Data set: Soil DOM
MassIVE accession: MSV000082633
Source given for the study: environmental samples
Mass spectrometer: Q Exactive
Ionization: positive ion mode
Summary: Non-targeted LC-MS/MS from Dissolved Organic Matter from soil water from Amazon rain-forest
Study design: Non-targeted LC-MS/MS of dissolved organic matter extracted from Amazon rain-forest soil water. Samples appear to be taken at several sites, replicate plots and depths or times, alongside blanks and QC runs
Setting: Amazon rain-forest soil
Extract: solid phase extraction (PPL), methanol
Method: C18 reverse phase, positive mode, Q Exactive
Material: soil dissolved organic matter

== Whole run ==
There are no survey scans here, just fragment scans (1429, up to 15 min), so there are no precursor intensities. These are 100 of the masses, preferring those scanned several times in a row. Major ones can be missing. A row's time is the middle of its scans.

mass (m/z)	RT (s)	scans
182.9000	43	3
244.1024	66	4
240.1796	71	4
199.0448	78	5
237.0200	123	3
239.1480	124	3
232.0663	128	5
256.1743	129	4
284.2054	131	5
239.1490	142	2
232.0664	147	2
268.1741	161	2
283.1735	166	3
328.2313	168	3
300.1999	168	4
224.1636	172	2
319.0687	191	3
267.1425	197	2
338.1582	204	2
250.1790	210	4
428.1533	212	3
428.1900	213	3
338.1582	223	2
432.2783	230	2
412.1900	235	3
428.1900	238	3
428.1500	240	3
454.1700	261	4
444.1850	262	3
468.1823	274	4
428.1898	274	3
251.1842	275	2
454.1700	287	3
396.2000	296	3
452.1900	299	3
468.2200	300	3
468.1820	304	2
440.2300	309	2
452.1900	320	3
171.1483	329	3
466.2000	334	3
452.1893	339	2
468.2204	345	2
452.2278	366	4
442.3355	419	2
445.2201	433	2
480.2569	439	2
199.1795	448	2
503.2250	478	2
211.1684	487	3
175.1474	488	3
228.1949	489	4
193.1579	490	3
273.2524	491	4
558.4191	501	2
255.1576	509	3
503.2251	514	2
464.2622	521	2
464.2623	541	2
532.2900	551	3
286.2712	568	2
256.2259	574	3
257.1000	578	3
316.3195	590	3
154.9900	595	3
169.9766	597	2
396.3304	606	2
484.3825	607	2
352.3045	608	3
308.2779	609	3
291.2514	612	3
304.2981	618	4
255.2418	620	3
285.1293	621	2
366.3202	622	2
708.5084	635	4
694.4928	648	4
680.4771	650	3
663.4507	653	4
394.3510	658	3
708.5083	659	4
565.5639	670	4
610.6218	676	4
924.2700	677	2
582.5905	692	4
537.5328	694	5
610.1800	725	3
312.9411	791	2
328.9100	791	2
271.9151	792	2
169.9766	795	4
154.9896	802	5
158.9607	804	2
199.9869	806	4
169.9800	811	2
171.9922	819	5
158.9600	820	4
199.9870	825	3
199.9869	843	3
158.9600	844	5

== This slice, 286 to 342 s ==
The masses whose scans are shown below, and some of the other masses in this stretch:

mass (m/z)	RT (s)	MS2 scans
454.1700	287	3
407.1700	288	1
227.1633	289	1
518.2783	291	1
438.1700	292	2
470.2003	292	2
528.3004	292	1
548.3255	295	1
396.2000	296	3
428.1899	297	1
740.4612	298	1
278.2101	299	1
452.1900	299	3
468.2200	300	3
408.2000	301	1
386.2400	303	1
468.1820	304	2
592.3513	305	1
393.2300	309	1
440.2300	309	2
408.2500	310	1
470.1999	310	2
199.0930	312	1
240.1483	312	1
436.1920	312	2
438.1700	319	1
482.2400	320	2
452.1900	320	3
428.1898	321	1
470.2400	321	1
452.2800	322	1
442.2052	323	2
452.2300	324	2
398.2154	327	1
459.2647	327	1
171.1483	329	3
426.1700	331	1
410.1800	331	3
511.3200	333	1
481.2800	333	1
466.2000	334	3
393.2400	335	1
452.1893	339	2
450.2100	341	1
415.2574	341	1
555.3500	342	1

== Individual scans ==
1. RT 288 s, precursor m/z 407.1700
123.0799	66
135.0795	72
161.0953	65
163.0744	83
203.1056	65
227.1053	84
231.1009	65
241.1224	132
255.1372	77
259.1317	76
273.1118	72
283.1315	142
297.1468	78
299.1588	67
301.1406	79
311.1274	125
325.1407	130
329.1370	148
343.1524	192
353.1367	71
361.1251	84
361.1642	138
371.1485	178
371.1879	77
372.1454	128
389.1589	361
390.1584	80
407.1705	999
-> Tentative composition C22H23N4O4+. Estimated probability 0.60.
Possible structures for C22H22N4O4 [M+H]+ (probability):
- CCc1cc(-c2n[nH]c(CCC(=O)O)c2-c2nc3ccccc3n2C)c(O)cc1O, p=0.18
- none of these, p=0.82
Annotated peaks:
- 407.1705 = C22H23N4O4+ (precursor)
- 389.1589 = C22H21N4O3+
- 371.1485 = C22H19N4O2+
- 361.1642 = C21H21N4O2+
- 353.1367 = C19H19N3O4+•
- 343.1524 = C18H21N3O4+•
- 329.1370 = C20H17N4O+
- 325.1407 = C18H19N3O3+•
- 301.1406 = C16H19N3O3+•
- 297.1468 = C19H21O3+
- 283.1315 = C18H19O3+
- 259.1317 = C16H19O3+
- 255.1372 = C17H19O2+
- 231.1009 = C14H15O3+
- 227.1053 = C15H15O2+
- 203.1056 = C13H15O2+
- 163.0744 = C10H11O2+
- 161.0953 = C11H13O+
- 135.0795 = C9H11O+
- 123.0799 = C8H11O+

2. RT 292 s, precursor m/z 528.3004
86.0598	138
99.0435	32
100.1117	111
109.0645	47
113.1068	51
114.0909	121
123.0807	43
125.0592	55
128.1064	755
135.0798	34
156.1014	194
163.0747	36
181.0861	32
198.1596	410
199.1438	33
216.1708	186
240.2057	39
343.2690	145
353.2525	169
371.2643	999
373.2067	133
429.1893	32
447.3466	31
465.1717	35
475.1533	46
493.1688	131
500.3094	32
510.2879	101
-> Tentative composition C24H42N5O8+. Estimated probability 0.57.
Annotated peaks:
- 373.2067 = C16H29N4O6+
- 371.2643 = C18H35N4O4+
- 343.2690 = C17H35N4O3+
- 198.1596 = C10H20N3O+
- 156.1014 = C8H14NO2+
- 128.1064 = C7H14NO+
- 125.0592 = C7H9O2+
- 123.0807 = C8H11O+
- 114.0909 = C6H12NO+
- 113.1068 = C6H13N2+
- 109.0645 = C7H9O+
- 100.1117 = C6H14N+
- 86.0598 = C4H8NO+

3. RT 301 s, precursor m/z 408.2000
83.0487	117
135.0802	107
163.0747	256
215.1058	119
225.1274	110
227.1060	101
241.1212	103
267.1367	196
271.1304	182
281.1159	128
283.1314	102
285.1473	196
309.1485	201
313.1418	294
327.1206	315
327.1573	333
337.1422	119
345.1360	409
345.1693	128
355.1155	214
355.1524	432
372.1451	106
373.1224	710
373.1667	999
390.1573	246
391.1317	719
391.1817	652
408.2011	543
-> Tentative composition C21H30NO7+. Another ion of the same compound would help confirm this.

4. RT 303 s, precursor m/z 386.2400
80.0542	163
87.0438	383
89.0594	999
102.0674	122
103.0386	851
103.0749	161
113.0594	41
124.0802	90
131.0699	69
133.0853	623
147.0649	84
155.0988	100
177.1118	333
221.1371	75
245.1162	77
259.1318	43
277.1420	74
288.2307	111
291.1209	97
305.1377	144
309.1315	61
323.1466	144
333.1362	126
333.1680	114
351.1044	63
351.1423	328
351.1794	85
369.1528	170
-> By mass alone: 147.0649 C6H11O4+, 133.0853 C6H13O3+, 131.0699 C6H11O3+, 103.0749 C5H11O2+, 103.0386 C4H7O3+, 89.0594 C4H9O2+, 87.0438 C4H7O2+. No formula scored well. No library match.

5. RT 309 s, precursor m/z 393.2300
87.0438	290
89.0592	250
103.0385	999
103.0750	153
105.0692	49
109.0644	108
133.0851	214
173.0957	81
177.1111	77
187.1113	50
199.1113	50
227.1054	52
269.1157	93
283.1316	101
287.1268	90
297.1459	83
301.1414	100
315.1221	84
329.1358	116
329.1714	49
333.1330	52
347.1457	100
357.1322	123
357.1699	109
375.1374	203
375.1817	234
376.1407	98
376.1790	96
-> By mass alone: 133.0851 C6H13O3+, 109.0644 C7H9O+, 103.0750 C5H11O2+, 103.0385 C4H7O3+, 89.0592 C4H9O2+, 87.0438 C4H7O2+. No formula scored well. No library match.

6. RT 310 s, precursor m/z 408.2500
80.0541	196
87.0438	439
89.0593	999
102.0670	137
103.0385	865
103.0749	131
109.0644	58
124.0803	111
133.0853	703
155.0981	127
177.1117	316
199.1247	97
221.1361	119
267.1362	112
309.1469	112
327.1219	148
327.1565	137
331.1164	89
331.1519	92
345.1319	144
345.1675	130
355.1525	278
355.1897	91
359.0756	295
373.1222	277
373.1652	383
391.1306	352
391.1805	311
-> By mass alone: 133.0853 C6H13O3+, 109.0644 C7H9O+, 103.0749 C5H11O2+, 103.0385 C4H7O3+, 89.0593 C4H9O2+, 87.0438 C4H7O2+. No formula scored well. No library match.

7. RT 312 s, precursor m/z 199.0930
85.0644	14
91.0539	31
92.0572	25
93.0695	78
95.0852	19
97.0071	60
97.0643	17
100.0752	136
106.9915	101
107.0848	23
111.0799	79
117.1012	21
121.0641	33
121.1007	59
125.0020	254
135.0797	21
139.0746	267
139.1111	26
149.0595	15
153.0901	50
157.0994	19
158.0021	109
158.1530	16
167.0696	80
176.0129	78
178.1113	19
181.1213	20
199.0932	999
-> By mass alone: 117.1012 C5H13N2O+, 85.0644 C5H9O+. No formula scored well. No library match.

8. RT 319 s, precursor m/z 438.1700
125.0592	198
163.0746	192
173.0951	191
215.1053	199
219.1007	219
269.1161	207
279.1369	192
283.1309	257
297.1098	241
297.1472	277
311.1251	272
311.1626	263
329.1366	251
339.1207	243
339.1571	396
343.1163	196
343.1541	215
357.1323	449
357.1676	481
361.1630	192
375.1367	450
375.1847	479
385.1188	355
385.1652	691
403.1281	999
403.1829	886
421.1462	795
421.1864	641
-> Tentative composition C19H29NNaO9+. Another ion of the same compound would help confirm this.

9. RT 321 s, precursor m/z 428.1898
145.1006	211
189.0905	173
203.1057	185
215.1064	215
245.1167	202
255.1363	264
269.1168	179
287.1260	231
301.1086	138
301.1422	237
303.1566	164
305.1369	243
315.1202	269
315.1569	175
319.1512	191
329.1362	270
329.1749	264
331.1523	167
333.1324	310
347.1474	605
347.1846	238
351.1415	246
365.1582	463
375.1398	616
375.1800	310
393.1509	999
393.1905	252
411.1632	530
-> Likely formula C20H26O9 ([M+NH4]+, ion C20H30NO9+). Estimated probability 0.94.
Annotated peaks:
- 411.1632 = C20H27O9+
- 365.1582 = C19H25O7+
- 351.1415 = C18H23O7+
- 347.1474 = C19H23O6+
- 333.1324 = C18H21O6+
- 331.1523 = C19H23O5+
- 329.1362 = C19H21O5+
- 315.1569 = C19H23O4+
- 315.1202 = C18H19O5+
- 305.1369 = C17H21O5+
- 303.1566 = C18H23O4+
- 301.1422 = C18H21O4+
- 287.1260 = C17H19O4+
- 269.1168 = C17H17O3+
- 255.1363 = C17H19O2+
- 245.1167 = C15H17O3+
- 215.1064 = C14H15O2+
- 203.1057 = C13H15O2+
- 189.0905 = C12H13O2+
- 145.1006 = C11H13+

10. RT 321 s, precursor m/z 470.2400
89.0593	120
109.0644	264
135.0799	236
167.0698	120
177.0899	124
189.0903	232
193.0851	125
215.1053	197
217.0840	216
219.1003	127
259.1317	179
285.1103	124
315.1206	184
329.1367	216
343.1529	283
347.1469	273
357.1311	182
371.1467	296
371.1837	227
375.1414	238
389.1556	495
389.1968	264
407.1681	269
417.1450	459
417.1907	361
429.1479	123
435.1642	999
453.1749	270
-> By mass alone: 167.0698 C9H11O3+, 135.0799 C9H11O+, 109.0644 C7H9O+, 89.0593 C4H9O2+. No formula scored well. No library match.

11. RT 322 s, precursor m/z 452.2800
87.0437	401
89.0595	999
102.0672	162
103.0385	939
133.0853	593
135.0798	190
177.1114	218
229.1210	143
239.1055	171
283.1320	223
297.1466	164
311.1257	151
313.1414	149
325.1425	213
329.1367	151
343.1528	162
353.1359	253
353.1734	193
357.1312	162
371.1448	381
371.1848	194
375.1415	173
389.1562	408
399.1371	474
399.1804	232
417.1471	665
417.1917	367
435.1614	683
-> By mass alone: 135.0798 C9H11O+, 133.0853 C6H13O3+, 103.0385 C4H7O3+, 89.0595 C4H9O2+, 87.0437 C4H7O2+. No formula scored well. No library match.

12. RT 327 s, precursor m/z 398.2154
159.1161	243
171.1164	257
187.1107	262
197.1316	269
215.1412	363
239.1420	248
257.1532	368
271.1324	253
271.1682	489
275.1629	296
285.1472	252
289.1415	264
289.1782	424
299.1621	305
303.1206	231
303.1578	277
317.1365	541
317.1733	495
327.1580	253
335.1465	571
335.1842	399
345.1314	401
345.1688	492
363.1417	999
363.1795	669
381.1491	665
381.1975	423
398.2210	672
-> Mass differences fit H2O + NH3 to 363.1795. By mass alone: 171.1164 C13H15+, 159.1161 C12H15+. No formula scored well. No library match.

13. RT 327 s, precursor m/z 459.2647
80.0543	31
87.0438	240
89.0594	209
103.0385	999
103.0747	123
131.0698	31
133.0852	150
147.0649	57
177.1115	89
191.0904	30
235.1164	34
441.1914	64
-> By mass alone: 147.0649 C6H11O4+, 133.0852 C6H13O3+, 103.0747 C5H11O2+, 103.0385 C4H7O3+, 89.0594 C4H9O2+, 87.0438 C4H7O2+. No formula scored well. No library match.

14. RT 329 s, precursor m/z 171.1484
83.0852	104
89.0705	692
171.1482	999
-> Likely formula C9H18N2O ([M+H]+, ion C9H19N2O+). Estimated probability 0.93.
Possible structures for C9H18N2O [M+H]+ (probability):
- 2-amino-N-cyclohexylpropanamide, CC(N)C(=O)NC1CCCCC1, p=0.08
- 2-(methylamino)-N-(1-methylcyclopentyl)acetamide, CNCC(=O)NC1(C)CCCC1, p=0.04
- 1-Cyclohexyl-3-ethylurea, CCNC(=O)NC1CCCCC1, p=0.04
- none of these, p=0.84
Annotated peaks:
- 171.1482 = C9H19N2O+ (precursor)
- 89.0705 = C3H9N2O+
- 83.0852 = C6H11+

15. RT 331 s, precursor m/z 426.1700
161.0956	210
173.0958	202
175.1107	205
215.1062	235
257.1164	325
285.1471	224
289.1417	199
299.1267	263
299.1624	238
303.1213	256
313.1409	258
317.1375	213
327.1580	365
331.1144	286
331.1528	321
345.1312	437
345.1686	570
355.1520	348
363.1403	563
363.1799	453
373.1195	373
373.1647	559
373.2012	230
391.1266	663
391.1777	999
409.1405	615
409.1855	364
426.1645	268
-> No formula scored well. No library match.

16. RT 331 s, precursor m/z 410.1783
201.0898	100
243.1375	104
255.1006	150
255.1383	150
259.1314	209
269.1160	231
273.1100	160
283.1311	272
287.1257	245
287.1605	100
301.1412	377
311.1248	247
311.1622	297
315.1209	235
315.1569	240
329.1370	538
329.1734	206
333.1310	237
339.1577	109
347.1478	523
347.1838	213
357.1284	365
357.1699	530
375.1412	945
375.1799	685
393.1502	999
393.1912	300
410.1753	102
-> Likely formula C20H24O8 ([M+NH4]+, ion C20H28NO8+). Estimated probability 0.94.
Annotated peaks:
- 410.1753 = C20H28NO8+ (precursor)
- 375.1412 = C20H23O7+
- 347.1478 = C19H23O6+
- 333.1310 = C18H21O6+
- 329.1370 = C19H21O5+
- 315.1569 = C19H23O4+
- 315.1209 = C18H19O5+
- 301.1412 = C18H21O4+
- 287.1257 = C17H19O4+
- 283.1311 = C18H19O3+
- 273.1100 = C16H17O4+
- 269.1160 = C17H17O3+
- 259.1314 = C16H19O3+
- 243.1375 = C16H19O2+
- 201.0898 = C13H13O2+

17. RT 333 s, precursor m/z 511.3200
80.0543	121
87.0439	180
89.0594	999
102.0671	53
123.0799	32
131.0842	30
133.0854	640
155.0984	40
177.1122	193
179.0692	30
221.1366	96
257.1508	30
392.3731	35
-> By mass alone: 133.0854 C6H13O3+, 89.0594 C4H9O2+, 87.0439 C4H7O2+. No formula scored well. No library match.

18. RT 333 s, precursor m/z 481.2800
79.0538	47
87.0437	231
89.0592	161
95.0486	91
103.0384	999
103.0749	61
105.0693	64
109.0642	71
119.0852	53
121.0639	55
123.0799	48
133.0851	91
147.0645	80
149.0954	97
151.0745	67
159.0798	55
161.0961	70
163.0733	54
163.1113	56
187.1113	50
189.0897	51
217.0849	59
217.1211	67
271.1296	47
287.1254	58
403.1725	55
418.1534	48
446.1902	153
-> By mass alone: 163.1113 C11H15O+, 149.0954 C10H13O+, 147.0645 C6H11O4+, 133.0851 C6H13O3+, 119.0852 C9H11+, 109.0642 C7H9O+, 105.0693 C8H9+, 103.0749 C5H11O2+, 103.0384 C4H7O3+, 95.0486 C6H7O+, 89.0592 C4H9O2+, 87.0437 C4H7O2+. No formula scored well. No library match.

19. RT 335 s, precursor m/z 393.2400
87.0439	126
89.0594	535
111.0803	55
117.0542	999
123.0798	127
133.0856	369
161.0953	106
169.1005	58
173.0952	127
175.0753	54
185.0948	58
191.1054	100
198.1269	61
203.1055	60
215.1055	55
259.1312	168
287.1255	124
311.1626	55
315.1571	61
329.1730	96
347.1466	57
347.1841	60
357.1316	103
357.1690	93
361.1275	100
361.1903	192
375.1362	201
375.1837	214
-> By mass alone: 169.1005 C13H13+, 133.0856 C6H13O3+, 123.0798 C8H11O+, 117.0542 C5H9O3+, 111.0803 C7H11O+, 89.0594 C4H9O2+, 87.0439 C4H7O2+. No formula scored well. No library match.

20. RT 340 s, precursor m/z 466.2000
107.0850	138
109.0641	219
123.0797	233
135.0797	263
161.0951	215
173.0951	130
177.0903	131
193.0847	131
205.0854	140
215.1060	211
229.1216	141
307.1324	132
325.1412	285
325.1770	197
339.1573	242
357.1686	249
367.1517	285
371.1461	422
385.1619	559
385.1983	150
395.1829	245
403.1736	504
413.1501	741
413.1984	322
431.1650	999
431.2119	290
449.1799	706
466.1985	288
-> Likely calcium adduct ion: CaC18H38N2O7S+. Estimated probability 0.58.

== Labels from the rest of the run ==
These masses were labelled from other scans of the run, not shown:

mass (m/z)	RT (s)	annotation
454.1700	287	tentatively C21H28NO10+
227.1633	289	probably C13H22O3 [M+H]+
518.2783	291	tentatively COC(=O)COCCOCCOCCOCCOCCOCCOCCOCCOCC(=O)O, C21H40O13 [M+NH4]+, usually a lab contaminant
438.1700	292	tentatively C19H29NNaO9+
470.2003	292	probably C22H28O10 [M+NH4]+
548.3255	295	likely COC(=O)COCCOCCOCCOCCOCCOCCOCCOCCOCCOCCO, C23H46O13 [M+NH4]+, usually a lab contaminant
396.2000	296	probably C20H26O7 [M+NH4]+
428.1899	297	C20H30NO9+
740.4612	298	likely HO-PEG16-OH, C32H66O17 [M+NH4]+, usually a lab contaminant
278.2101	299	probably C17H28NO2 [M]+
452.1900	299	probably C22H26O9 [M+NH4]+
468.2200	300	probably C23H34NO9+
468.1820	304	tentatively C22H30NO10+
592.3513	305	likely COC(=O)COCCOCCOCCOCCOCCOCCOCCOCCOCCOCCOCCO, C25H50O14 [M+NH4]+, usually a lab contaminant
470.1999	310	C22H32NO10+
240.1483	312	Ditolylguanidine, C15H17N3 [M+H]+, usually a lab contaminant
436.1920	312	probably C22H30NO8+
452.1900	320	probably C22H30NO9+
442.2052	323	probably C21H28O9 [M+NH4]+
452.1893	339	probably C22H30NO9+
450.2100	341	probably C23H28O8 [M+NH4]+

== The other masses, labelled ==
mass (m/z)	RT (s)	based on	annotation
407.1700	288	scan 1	tentatively C22H23N4O4+
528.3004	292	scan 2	tentatively C24H42N5O8+
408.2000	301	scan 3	tentatively C21H30NO7+
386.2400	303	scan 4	unknown
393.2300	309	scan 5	unknown
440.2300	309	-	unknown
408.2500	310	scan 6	unknown
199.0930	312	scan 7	unknown
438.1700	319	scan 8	tentatively C19H29NNaO9+
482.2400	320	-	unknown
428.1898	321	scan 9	probably C20H26O9 [M+NH4]+
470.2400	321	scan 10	unknown
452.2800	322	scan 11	unknown
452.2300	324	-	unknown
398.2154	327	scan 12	unknown
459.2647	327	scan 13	unknown
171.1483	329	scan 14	probably C9H18N2O [M+H]+
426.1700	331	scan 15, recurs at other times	unknown (perhaps background, or a peak's tail)
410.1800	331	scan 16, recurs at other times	probably C20H24O8 [M+NH4]+ (perhaps background, or a peak's tail)
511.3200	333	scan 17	unknown
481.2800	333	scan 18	unknown
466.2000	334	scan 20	probably a calcium adduct ion
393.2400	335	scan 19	unknown
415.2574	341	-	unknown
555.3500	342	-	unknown